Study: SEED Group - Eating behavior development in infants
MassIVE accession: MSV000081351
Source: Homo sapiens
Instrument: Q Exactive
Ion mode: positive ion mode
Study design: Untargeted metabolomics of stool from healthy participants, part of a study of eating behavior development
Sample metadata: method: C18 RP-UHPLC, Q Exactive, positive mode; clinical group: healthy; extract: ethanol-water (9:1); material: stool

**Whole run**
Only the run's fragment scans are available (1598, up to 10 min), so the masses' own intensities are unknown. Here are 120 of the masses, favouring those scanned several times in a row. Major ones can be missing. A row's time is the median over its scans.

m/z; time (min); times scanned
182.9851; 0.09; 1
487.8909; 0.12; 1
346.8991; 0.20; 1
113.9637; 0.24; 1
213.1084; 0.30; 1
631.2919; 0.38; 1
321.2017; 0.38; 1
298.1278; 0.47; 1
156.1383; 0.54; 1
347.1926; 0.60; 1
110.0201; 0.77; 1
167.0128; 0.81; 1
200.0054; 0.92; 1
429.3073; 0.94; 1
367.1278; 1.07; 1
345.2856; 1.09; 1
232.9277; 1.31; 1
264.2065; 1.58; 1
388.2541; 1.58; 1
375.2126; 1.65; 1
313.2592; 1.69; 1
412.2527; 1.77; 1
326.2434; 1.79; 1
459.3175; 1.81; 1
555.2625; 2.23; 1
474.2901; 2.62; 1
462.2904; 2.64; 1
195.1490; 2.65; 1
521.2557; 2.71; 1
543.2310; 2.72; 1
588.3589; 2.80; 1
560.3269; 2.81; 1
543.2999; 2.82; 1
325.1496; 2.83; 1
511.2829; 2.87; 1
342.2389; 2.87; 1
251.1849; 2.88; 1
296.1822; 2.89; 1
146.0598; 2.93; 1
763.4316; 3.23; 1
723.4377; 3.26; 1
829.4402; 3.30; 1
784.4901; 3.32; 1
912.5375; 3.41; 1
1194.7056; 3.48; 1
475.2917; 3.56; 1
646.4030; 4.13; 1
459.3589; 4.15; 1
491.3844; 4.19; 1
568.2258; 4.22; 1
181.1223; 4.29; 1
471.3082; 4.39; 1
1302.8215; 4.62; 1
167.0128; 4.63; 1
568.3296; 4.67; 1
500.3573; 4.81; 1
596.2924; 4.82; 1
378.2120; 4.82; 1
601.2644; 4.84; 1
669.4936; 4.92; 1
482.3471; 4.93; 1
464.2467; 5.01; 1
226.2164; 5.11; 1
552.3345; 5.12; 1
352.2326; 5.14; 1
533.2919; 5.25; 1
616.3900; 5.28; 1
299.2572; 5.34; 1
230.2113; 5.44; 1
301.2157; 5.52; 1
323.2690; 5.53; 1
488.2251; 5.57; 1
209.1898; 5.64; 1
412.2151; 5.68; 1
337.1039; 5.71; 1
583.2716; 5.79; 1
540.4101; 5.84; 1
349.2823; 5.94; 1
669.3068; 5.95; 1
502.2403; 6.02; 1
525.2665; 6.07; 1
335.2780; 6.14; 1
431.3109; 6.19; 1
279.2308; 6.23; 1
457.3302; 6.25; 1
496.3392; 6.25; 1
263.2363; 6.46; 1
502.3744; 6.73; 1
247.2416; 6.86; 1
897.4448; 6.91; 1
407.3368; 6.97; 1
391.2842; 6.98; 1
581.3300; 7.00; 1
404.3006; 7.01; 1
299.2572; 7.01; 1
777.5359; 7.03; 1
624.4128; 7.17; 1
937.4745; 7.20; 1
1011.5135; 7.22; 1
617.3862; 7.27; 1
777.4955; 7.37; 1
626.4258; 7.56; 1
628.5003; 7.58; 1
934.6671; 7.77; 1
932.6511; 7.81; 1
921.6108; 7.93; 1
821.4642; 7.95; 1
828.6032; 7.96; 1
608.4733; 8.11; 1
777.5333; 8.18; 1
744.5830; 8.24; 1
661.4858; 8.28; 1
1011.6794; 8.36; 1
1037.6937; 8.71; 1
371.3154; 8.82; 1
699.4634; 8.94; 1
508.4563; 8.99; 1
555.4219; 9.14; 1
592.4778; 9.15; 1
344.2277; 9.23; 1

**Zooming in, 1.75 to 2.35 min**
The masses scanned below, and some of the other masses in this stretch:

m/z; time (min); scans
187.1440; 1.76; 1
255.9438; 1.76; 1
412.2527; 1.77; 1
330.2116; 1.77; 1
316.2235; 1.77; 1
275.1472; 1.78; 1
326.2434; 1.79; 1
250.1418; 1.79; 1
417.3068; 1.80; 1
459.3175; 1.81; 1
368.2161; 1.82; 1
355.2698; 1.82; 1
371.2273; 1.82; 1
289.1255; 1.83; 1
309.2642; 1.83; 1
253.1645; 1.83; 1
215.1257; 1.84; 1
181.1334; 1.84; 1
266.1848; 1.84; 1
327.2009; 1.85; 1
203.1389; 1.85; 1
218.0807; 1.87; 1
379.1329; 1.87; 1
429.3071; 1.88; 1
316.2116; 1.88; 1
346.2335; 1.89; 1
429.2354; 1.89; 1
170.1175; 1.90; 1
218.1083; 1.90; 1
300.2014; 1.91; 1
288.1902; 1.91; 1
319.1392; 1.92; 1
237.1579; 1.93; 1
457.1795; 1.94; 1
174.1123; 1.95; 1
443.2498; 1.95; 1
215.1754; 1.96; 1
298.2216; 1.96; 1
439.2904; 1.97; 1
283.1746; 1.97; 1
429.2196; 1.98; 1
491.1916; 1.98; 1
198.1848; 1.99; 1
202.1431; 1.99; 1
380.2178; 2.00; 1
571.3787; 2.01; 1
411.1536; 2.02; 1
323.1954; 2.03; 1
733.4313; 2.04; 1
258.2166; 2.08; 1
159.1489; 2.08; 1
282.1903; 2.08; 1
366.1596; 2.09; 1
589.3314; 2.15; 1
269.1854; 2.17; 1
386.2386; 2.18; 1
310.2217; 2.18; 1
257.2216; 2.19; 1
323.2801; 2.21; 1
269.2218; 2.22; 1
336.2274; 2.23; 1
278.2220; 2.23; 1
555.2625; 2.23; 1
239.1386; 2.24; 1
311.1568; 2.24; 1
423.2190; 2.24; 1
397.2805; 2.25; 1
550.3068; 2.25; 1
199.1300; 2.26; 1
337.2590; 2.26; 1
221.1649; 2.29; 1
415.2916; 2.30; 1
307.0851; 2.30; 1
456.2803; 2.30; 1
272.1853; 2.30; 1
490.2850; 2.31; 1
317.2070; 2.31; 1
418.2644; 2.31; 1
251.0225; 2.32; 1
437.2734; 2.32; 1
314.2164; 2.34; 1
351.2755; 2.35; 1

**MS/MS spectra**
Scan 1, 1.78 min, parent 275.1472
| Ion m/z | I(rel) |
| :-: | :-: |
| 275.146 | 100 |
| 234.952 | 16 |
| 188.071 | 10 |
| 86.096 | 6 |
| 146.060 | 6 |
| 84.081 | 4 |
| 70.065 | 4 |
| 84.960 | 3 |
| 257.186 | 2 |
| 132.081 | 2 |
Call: Tentative composition C16H20NO3+. The selected precursor is its M+1 isotope peak.

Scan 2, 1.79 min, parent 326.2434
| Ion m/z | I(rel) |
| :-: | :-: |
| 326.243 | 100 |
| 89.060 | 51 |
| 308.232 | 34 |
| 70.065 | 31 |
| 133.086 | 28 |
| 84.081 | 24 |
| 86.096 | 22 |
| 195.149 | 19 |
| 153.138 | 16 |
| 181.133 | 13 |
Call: Neutral losses: H2O to 308.232. Fragment formulas: 308.232 C17H30N3O2+, 70.065 C4H8N+. Tentative composition C17H32N3O3+.

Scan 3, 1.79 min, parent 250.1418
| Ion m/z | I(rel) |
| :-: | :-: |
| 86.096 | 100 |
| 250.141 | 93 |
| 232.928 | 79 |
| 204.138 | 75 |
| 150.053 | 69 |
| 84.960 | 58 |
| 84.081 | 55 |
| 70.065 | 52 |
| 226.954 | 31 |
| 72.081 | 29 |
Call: By mass alone: 86.096 C5H12N+, 84.081 C5H10N+, 72.081 C4H10N+, 70.065 C4H8N+. Often a marker: 86.096 (leucine or isoleucine immonium), 84.081 (lysine or pipecolate immonium), 70.065 (proline immonium); isomers are possible. No confident formula. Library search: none.

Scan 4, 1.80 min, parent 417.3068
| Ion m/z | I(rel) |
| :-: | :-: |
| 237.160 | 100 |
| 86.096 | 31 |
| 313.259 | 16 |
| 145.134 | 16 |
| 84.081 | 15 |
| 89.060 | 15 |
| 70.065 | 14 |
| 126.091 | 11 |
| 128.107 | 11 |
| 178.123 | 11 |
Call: By mass alone: 145.134 C7H17N2O+, 89.060 C4H9O2+, 86.096 C5H12N+, 84.081 C5H10N+, 70.065 C4H8N+. Often a marker: 89.060 (polyethylene glycol unit), 86.096 (leucine or isoleucine immonium), 84.081 (lysine or pipecolate immonium); isomers are possible. No confident formula. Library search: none.

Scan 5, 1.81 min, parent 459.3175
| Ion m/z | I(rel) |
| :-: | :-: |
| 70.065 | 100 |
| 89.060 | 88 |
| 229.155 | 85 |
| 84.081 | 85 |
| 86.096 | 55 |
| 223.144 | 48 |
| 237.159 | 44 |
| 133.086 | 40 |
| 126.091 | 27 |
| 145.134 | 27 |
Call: Fragment formulas: 229.155 C11H21N2O3+, 86.096 C5H12N+, 84.081 C5H10N+, 70.065 C4H8N+. Tentative composition C22H43N4O6+.
Chance of each structure for C22H42N4O6 [M+H]+: CC1(C)CNCC2(C)OCCOCCOCCOC(C)(CNCC(C)(C)NC2=O)C(=O)N1 0.21; other 0.79

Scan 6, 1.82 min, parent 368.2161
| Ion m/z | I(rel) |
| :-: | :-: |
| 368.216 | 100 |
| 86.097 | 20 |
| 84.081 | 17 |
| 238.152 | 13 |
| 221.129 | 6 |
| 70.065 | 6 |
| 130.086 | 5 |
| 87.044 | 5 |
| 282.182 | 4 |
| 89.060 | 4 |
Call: Tentative composition C16H31N3NaO5+. A better scan would help confirm this.

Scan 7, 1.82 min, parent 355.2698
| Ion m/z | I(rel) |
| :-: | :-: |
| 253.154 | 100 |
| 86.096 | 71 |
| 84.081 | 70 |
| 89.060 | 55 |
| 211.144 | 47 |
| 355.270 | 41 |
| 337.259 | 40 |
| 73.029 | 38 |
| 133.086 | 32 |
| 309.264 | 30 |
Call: Assigned ions: 253.154 C13H21N2O3+, 86.096 C5H12N+, 84.081 C5H10N+. Composition C18H35N4O3+; not identified further.

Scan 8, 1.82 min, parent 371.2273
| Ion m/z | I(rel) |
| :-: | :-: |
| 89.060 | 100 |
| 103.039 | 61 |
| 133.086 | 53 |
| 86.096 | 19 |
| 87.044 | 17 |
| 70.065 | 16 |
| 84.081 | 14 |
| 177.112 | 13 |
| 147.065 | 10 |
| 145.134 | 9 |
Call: By mass alone: 103.039 C4H7O3+, 89.060 C4H9O2+, 87.044 C4H7O2+, 86.096 C5H12N+, 70.065 C4H8N+. Often a marker: 89.060 (polyethylene glycol unit), 86.096 (leucine or isoleucine immonium), 70.065 (proline immonium); isomers are possible. No confident formula. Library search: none.

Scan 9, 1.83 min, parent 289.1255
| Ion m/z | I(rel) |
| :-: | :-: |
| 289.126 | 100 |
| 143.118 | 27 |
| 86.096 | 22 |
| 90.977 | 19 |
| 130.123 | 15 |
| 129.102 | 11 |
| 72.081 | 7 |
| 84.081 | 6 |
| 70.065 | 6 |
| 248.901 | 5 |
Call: By mass alone: 143.118 C7H15N2O+, 130.123 C7H16NO+, 129.102 C6H13N2O+, 86.096 C5H12N+, 72.081 C4H10N+. Often a marker: 86.096 (leucine or isoleucine immonium); isomers are possible. No confident formula. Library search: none.

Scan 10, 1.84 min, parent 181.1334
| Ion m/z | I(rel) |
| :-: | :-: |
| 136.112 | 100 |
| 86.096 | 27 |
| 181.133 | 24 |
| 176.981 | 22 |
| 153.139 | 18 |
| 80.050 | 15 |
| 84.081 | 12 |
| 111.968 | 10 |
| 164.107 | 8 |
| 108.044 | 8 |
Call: Assigned ions: 153.139 C9H17N2+, 136.112 C9H14N+, 86.096 C5H12N+, 80.050 C5H6N+. Composition C10H17N2O+; not identified further.

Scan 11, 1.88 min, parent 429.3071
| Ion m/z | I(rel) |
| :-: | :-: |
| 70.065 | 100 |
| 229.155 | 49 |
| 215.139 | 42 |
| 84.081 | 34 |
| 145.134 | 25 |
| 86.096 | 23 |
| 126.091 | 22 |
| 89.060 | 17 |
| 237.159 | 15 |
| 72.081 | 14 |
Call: By mass alone: 145.134 C7H17N2O+, 126.091 C7H12NO+, 86.096 C5H12N+, 84.081 C5H10N+, 70.065 C4H8N+. Often a marker: 86.096 (leucine or isoleucine immonium), 84.081 (lysine or pipecolate immonium), 70.065 (proline immonium); isomers are possible. Formula candidates: C21H41N4O5+ 0.31. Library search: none.

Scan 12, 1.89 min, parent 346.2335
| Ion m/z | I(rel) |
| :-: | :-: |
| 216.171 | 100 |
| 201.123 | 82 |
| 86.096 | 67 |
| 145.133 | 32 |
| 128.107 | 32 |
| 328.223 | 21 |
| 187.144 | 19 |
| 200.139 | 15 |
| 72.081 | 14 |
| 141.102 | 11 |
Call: Assigned product ions: 216.171 C10H22N3O2+, 201.123 C9H17N2O3+. Ion C16H32N3O5+, likely [M+H]+ of C16H31N3O5; structure open.
Chance of each structure for C16H31N3O5 [M+H]+: CC(=O)NCCCCCNC(=O)CCNC(=O)C(O)C(C)(C)CO (in silico) 0.19; other 0.81

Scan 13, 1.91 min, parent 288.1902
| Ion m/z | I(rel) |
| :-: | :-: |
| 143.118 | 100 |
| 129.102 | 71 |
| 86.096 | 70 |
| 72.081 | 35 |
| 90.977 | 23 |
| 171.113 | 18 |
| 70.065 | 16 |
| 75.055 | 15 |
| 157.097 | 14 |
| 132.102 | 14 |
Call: Fragment formulas: 171.113 C8H15N2O2+, 143.118 C7H15N2O+, 129.102 C6H13N2O+, 86.096 C5H12N+, 72.081 C4H10N+, 70.065 C4H8N+. Ion C13H26N3O4+, likely [M+H]+ of C13H25N3O4; structure open.
Chance of each structure for C13H25N3O4 [M+H]+: Gly-Ile-Val, CCC(C)C(NC(=O)CN)C(=O)NC(C(=O)O)C(C)C 0.07; Gly-Val-Ile, CCC(C)C(NC(=O)C(NC(=O)CN)C(C)C)C(=O)O 0.06; other 0.87

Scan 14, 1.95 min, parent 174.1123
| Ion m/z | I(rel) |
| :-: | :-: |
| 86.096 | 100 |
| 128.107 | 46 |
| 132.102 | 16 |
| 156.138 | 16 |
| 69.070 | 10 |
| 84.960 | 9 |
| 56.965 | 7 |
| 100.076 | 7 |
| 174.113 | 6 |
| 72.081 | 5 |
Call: Fragments: 132.102 C6H14NO2+, 128.107 C7H14NO+, 100.076 C5H10NO+, 86.096 C5H12N+, 72.081 C4H10N+, 69.070 C5H9+. Ion C8H16NO3+, likely [M+H]+ of C8H15NO3; structure open. Class: Carboxylic acids and derivatives.
Chance of each structure for C8H15NO3 [M+H]+: N-acetyl-l-leucine, CC(=O)NC(CC(C)C)C(=O)O 0.15; N-Acetyl-allo-isoleucine, CCC(C)C(NC(C)=O)C(=O)O 0.09; N-acetyl-d-norleucine, CCCCC(NC(C)=O)C(=O)O 0.08; other 0.68

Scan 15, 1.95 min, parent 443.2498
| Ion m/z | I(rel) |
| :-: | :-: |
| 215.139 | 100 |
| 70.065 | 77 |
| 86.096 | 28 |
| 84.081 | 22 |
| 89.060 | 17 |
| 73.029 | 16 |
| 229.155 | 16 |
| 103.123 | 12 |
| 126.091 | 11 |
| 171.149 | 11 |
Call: Fragment formulas: 215.139 C10H19N2O3+, 89.060 C4H9O2+, 86.096 C5H12N+, 84.081 C5H10N+, 73.029 C3H5O2+, 70.065 C4H8N+. Ion C20H35N4O7+, likely [M+H]+ of C20H34N4O7; structure open. Class: Polypeptides.

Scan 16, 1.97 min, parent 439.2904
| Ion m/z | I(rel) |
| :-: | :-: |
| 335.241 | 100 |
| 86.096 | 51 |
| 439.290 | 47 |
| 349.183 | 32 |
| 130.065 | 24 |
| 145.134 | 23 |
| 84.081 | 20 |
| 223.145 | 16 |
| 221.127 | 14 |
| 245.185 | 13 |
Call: Tentative composition C22H39N4O5+. The call may need more than this one scan.

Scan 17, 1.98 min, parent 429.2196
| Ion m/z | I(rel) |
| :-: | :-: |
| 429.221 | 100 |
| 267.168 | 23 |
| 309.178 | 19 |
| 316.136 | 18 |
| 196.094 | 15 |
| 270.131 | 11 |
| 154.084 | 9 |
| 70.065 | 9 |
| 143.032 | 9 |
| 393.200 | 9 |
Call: Peaks explained: 316.136 C12H23NNaO7+, 309.178 C14H26N2NaO4+, 267.168 C12H24N2NaO3+. Ion C18H34N2NaO8+, likely [M+Na]+ of C18H34N2O8; structure open. Class: Carboxylic acids and derivatives.

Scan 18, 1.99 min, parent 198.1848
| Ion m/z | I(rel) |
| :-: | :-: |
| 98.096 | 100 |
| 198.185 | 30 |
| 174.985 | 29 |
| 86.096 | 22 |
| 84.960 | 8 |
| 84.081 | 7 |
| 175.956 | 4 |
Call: Peaks explained: 98.096 C6H12N+, 86.096 C5H12N+, 84.081 C5H10N+. Ion C12H24NO+, likely [M+H]+ of C12H23NO; structure open.

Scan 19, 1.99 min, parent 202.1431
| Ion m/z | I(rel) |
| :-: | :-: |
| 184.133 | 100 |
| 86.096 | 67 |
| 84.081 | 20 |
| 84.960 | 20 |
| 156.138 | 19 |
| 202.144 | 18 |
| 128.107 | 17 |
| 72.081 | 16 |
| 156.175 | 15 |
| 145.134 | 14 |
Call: Fragments: 184.133 C10H18NO2+, 86.096 C5H12N+, 84.081 C5H10N+. Ion C10H20NO3+, likely [M+H]+ of C10H19NO3; structure open. Class: Carboxylic acids and derivatives.

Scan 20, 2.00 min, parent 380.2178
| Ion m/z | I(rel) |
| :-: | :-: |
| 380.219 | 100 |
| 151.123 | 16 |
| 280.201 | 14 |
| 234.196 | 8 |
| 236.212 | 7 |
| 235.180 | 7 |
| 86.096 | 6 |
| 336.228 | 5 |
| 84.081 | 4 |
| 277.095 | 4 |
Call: Fragments: 280.201 C15H26N3O2+, 236.212 C14H26N3+, 235.180 C14H23N2O+, 234.196 C14H24N3+, 151.123 C9H15N2+, 86.096 C5H12N+. Tentative composition C19H30N3O5+.

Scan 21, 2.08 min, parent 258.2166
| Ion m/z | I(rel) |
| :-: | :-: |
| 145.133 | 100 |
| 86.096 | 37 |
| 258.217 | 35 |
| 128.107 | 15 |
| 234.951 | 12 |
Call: Assigned ions: 145.133 C7H17N2O+, 128.107 C7H14NO+, 86.096 C5H12N+. Ion C13H28N3O2+, likely [M+H]+ of C13H27N3O2; structure open. Class: Carboxylic acids and derivatives.
Chance of each structure for C13H27N3O2 [M+H]+: CCC(C)C(N)C(=O)NCCCCCNC(C)=O (in silico) 0.19; CC(=O)NCCCCCNC(=O)C(N)CC(C)C (in silico) 0.03; other 0.78

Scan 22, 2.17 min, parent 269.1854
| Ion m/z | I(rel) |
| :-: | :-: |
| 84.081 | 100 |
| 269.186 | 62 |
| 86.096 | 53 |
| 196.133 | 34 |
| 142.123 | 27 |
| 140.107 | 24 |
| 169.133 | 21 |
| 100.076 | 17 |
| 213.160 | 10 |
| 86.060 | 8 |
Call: Peaks explained: 86.096 C5H12N+, 84.081 C5H10N+. Ion C14H25N2O3+, likely [M+H]+ of C14H24N2O3; structure open. Class: Carboxylic acids and derivatives.

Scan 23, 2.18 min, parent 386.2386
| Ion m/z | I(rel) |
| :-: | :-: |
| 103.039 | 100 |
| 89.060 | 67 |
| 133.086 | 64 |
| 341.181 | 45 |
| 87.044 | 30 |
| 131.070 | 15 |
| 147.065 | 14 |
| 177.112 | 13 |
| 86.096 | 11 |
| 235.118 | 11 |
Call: Ion C16H36NO9+, likely [M+NH4]+ of C16H32O9; structure open.
Chance of each structure for C16H32O9 [M+NH4]+: CCOC(=O)COCCOCCOCCOCCOCCOCCO 0.14; other 0.86

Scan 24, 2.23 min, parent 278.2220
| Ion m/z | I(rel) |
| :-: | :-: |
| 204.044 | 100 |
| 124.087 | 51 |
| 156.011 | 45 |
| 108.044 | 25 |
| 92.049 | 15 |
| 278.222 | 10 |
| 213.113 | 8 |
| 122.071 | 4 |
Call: By mass alone: 124.087 C6H10N3+, 92.049 C6H6N+. No confident formula. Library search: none.

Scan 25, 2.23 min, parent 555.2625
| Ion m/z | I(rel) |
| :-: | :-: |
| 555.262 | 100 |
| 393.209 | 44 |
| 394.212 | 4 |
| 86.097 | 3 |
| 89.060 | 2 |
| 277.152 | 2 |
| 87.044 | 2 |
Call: Ion C22H44NaO14+, likely [M+Na]+ of C22H44O14; structure open. Class: Organooxygen compounds. Another ion of the same compound would help confirm this.

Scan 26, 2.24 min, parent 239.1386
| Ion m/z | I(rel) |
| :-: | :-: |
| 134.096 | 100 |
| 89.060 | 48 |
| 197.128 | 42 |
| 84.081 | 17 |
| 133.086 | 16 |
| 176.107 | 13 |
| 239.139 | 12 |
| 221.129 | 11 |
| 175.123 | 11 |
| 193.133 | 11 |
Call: Fragment formulas: 221.129 C12H17N2O2+, 197.128 C10H17N2O2+, 176.107 C11H14NO+, 175.123 C11H15N2+, 134.096 C9H12N+, 84.081 C5H10N+. Ion C12H19N2O3+, likely [M+H]+ of C12H18N2O3; structure open. Class: Carboxylic acids and derivatives.
Chance of each structure for C12H18N2O3 [M+H]+: CC(=O)NC(CCCCn1cccc1)C(=O)O (in silico) 0.13; CC(=O)c1cccn1CCCCC(N)C(=O)O (in silico) 0.06; other 0.81

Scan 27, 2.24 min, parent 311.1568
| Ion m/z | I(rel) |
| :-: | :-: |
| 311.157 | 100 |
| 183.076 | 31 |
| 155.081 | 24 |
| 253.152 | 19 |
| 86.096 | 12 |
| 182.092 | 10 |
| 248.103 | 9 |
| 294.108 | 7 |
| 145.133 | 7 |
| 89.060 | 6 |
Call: By mass alone: 155.081 C7H11N2O2+, 89.060 C4H9O2+, 86.096 C5H12N+. Often a marker: 89.060 (polyethylene glycol unit), 86.096 (leucine or isoleucine immonium); isomers are possible. No confident formula. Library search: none.

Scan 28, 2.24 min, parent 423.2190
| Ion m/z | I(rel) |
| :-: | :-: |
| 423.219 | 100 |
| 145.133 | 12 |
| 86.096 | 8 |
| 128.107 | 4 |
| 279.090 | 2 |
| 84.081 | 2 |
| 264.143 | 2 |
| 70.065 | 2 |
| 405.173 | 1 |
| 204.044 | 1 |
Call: By mass alone: 145.133 C7H17N2O+, 128.107 C7H14NO+, 86.096 C5H12N+, 84.081 C5H10N+, 70.065 C4H8N+. Often a marker: 86.096 (leucine or isoleucine immonium), 84.081 (lysine or pipecolate immonium); isomers are possible. No confident formula. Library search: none.

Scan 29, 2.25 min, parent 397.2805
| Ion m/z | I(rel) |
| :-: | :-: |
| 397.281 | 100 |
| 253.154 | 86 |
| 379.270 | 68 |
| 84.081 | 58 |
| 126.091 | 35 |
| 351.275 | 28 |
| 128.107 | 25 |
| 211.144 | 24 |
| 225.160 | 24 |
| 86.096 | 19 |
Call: Fragment formulas: 379.270 C20H35N4O3+, 253.154 C13H21N2O3+. Ion C20H37N4O4+, likely [M+H]+ of C20H36N4O4; structure open.

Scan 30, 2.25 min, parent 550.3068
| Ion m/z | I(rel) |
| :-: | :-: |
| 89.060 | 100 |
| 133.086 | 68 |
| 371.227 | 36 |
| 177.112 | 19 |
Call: Appears at about the same time as scan 25, and together they fit one molecule, C22H44O14, as [M+Na]+ there and [M+NH4]+ here. The ion is then C22H48NO14+.
Chance of each structure for C22H44O14 [M+NH4]+: OCCOCCOCCOCCOCCOCCOCCOCCOC1OC(CO)C(O)C(O)C1O (in silico) 0.20; other 0.80

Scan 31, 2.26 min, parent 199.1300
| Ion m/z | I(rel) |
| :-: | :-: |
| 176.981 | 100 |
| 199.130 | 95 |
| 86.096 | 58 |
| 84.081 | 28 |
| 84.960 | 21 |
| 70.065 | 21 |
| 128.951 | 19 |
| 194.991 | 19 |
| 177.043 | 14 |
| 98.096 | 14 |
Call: No confident formula. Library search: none.

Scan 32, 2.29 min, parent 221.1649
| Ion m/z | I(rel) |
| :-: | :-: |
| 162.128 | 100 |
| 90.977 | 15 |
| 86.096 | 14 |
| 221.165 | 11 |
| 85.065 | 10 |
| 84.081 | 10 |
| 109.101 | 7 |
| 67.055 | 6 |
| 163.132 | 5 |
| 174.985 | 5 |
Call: Peaks explained: 162.128 C11H16N+, 86.096 C5H12N+, 85.065 C5H9O+, 84.081 C5H10N+. Ion C13H21N2O+, likely [M+H]+ of C13H20N2O; structure open.

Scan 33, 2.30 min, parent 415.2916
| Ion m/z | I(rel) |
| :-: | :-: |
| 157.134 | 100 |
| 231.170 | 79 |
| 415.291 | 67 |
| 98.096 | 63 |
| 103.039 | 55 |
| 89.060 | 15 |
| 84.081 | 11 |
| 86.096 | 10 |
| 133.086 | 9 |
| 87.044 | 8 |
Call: Tentative composition C20H39N4O5+. Another ion of the same compound would help confirm this.

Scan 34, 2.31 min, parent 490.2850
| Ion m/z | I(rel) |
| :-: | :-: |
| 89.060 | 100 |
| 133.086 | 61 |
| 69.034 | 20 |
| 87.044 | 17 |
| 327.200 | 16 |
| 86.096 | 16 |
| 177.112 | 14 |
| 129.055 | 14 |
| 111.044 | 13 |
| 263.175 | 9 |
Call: Fragments: 327.200 C14H31O8+, 177.112 C8H17O4+, 129.055 C6H9O3+, 89.060 C4H9O2+, 87.044 C4H7O2+, 69.034 C4H5O+. Ion C20H44NO12+, likely [M+NH4]+ of C20H40O12; structure open. Class: Organooxygen compounds.

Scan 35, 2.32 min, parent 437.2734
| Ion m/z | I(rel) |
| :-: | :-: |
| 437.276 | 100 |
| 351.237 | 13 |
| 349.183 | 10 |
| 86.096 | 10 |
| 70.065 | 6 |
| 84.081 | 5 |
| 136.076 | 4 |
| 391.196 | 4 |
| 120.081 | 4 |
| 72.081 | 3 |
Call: By mass alone: 136.076 C8H10NO+, 120.081 C8H10N+, 86.096 C5H12N+, 84.081 C5H10N+, 70.065 C4H8N+. Often a marker: 136.076 (tyrosine immonium), 120.081 (phenylalanine immonium), 86.096 (leucine or isoleucine immonium); isomers are possible. No confident formula. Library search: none.

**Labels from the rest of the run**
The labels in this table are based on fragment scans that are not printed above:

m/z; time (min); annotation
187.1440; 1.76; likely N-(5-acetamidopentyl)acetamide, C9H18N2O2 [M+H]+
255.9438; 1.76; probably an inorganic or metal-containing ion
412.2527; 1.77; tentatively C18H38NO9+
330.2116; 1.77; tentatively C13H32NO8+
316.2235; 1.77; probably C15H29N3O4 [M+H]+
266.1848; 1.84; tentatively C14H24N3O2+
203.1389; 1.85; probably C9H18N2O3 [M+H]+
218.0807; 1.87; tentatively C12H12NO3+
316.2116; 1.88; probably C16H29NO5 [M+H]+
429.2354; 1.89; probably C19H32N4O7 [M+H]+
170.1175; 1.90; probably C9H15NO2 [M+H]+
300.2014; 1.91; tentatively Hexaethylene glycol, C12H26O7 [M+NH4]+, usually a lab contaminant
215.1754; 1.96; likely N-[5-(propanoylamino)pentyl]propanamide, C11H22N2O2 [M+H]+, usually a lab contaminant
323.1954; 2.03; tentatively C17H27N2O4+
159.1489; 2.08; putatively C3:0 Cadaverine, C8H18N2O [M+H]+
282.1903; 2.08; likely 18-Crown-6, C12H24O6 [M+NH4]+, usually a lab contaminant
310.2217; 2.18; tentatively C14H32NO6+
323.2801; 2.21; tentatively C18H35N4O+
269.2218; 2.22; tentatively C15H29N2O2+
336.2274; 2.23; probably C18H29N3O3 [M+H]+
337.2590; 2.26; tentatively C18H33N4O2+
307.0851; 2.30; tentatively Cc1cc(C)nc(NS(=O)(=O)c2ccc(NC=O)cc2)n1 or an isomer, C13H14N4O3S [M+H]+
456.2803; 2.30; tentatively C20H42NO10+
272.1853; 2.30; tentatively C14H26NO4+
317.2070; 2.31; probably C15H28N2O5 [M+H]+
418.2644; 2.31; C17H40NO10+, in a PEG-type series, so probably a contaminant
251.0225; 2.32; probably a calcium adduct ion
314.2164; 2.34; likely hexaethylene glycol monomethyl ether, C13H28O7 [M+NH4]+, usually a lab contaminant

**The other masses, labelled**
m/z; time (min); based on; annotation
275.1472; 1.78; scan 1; perhaps an isotope peak of C16H20NO3+
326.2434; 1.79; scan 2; tentatively C17H32N3O3+
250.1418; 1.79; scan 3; no label
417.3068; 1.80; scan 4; no label
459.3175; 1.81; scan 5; tentatively C22H43N4O6+
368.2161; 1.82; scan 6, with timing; probably [M+Na]+ of the molecule that gives 346.2335 (C16H31N3O5)
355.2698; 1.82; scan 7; C18H35N4O3+
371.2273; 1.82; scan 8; no label
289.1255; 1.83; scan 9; no label
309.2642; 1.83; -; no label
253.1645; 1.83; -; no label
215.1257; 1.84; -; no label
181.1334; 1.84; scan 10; C10H17N2O+
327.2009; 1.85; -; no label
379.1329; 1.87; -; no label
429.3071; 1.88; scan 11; no label
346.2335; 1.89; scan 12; probably C16H31N3O5 [M+H]+
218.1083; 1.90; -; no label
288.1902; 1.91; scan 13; probably C13H25N3O4 [M+H]+
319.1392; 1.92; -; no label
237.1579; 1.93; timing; probably [M+Na]+ of the molecule that gives 215.1754 (likely N-[5-(propanoylamino)pentyl]propanamide), usually a lab contaminant
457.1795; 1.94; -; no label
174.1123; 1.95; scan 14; probably C8H15NO3 [M+H]+
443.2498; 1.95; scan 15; probably C20H34N4O7 [M+H]+
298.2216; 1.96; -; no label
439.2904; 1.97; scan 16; tentatively C22H39N4O5+
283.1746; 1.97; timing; probably [M+H]+ of the molecule that gives 300.2014 (tentatively Hexaethylene glycol), usually a lab contaminant
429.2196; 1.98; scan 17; probably C18H34N2O8 [M+Na]+
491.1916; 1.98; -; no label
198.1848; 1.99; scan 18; probably C12H23NO [M+H]+
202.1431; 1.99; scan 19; probably C10H19NO3 [M+H]+
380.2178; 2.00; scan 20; tentatively C19H30N3O5+
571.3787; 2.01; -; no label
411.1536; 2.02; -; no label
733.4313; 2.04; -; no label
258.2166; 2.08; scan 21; probably C13H27N3O2 [M+H]+
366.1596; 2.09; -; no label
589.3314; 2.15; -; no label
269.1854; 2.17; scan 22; probably C14H24N2O3 [M+H]+
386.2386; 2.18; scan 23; probably C16H32O9 [M+NH4]+
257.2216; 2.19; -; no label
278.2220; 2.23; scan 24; no label
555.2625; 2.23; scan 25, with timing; probably [M+Na]+ of the molecule that gives 550.3068 (C22H44O14)
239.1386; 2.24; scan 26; probably C12H18N2O3 [M+H]+
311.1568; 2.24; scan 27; no label
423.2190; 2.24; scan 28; no label
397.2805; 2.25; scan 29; probably C20H36N4O4 [M+H]+
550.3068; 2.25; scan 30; probably C22H44O14 [M+NH4]+
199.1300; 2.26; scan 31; no label
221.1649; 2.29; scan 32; probably C13H20N2O [M+H]+
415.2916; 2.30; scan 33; tentatively C20H39N4O5+
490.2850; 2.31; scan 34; probably C20H40O12 [M+NH4]+
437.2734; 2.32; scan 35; no label
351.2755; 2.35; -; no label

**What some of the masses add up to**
- At 1.89 min, 2 masses probably come from one molecule, C16H31N3O5: 346.2335 [M+H]+ and 368.2161 [M+Na]+.
- At 1.91 min, 2 masses probably come from one molecule, tentatively Hexaethylene glycol (C12H26O7), usually a lab contaminant: 300.2014 [M+NH4]+ and 283.1746 [M+H]+.
- At 1.96 min, 2 masses probably come from one molecule, likely N-[5-(propanoylamino)pentyl]propanamide (C11H22N2O2), usually a lab contaminant: 215.1754 [M+H]+ and 237.1579 [M+Na]+.
- At 2.25 min, 2 masses probably come from one molecule, C22H44O14: 550.3068 [M+NH4]+ and 555.2625 [M+Na]+.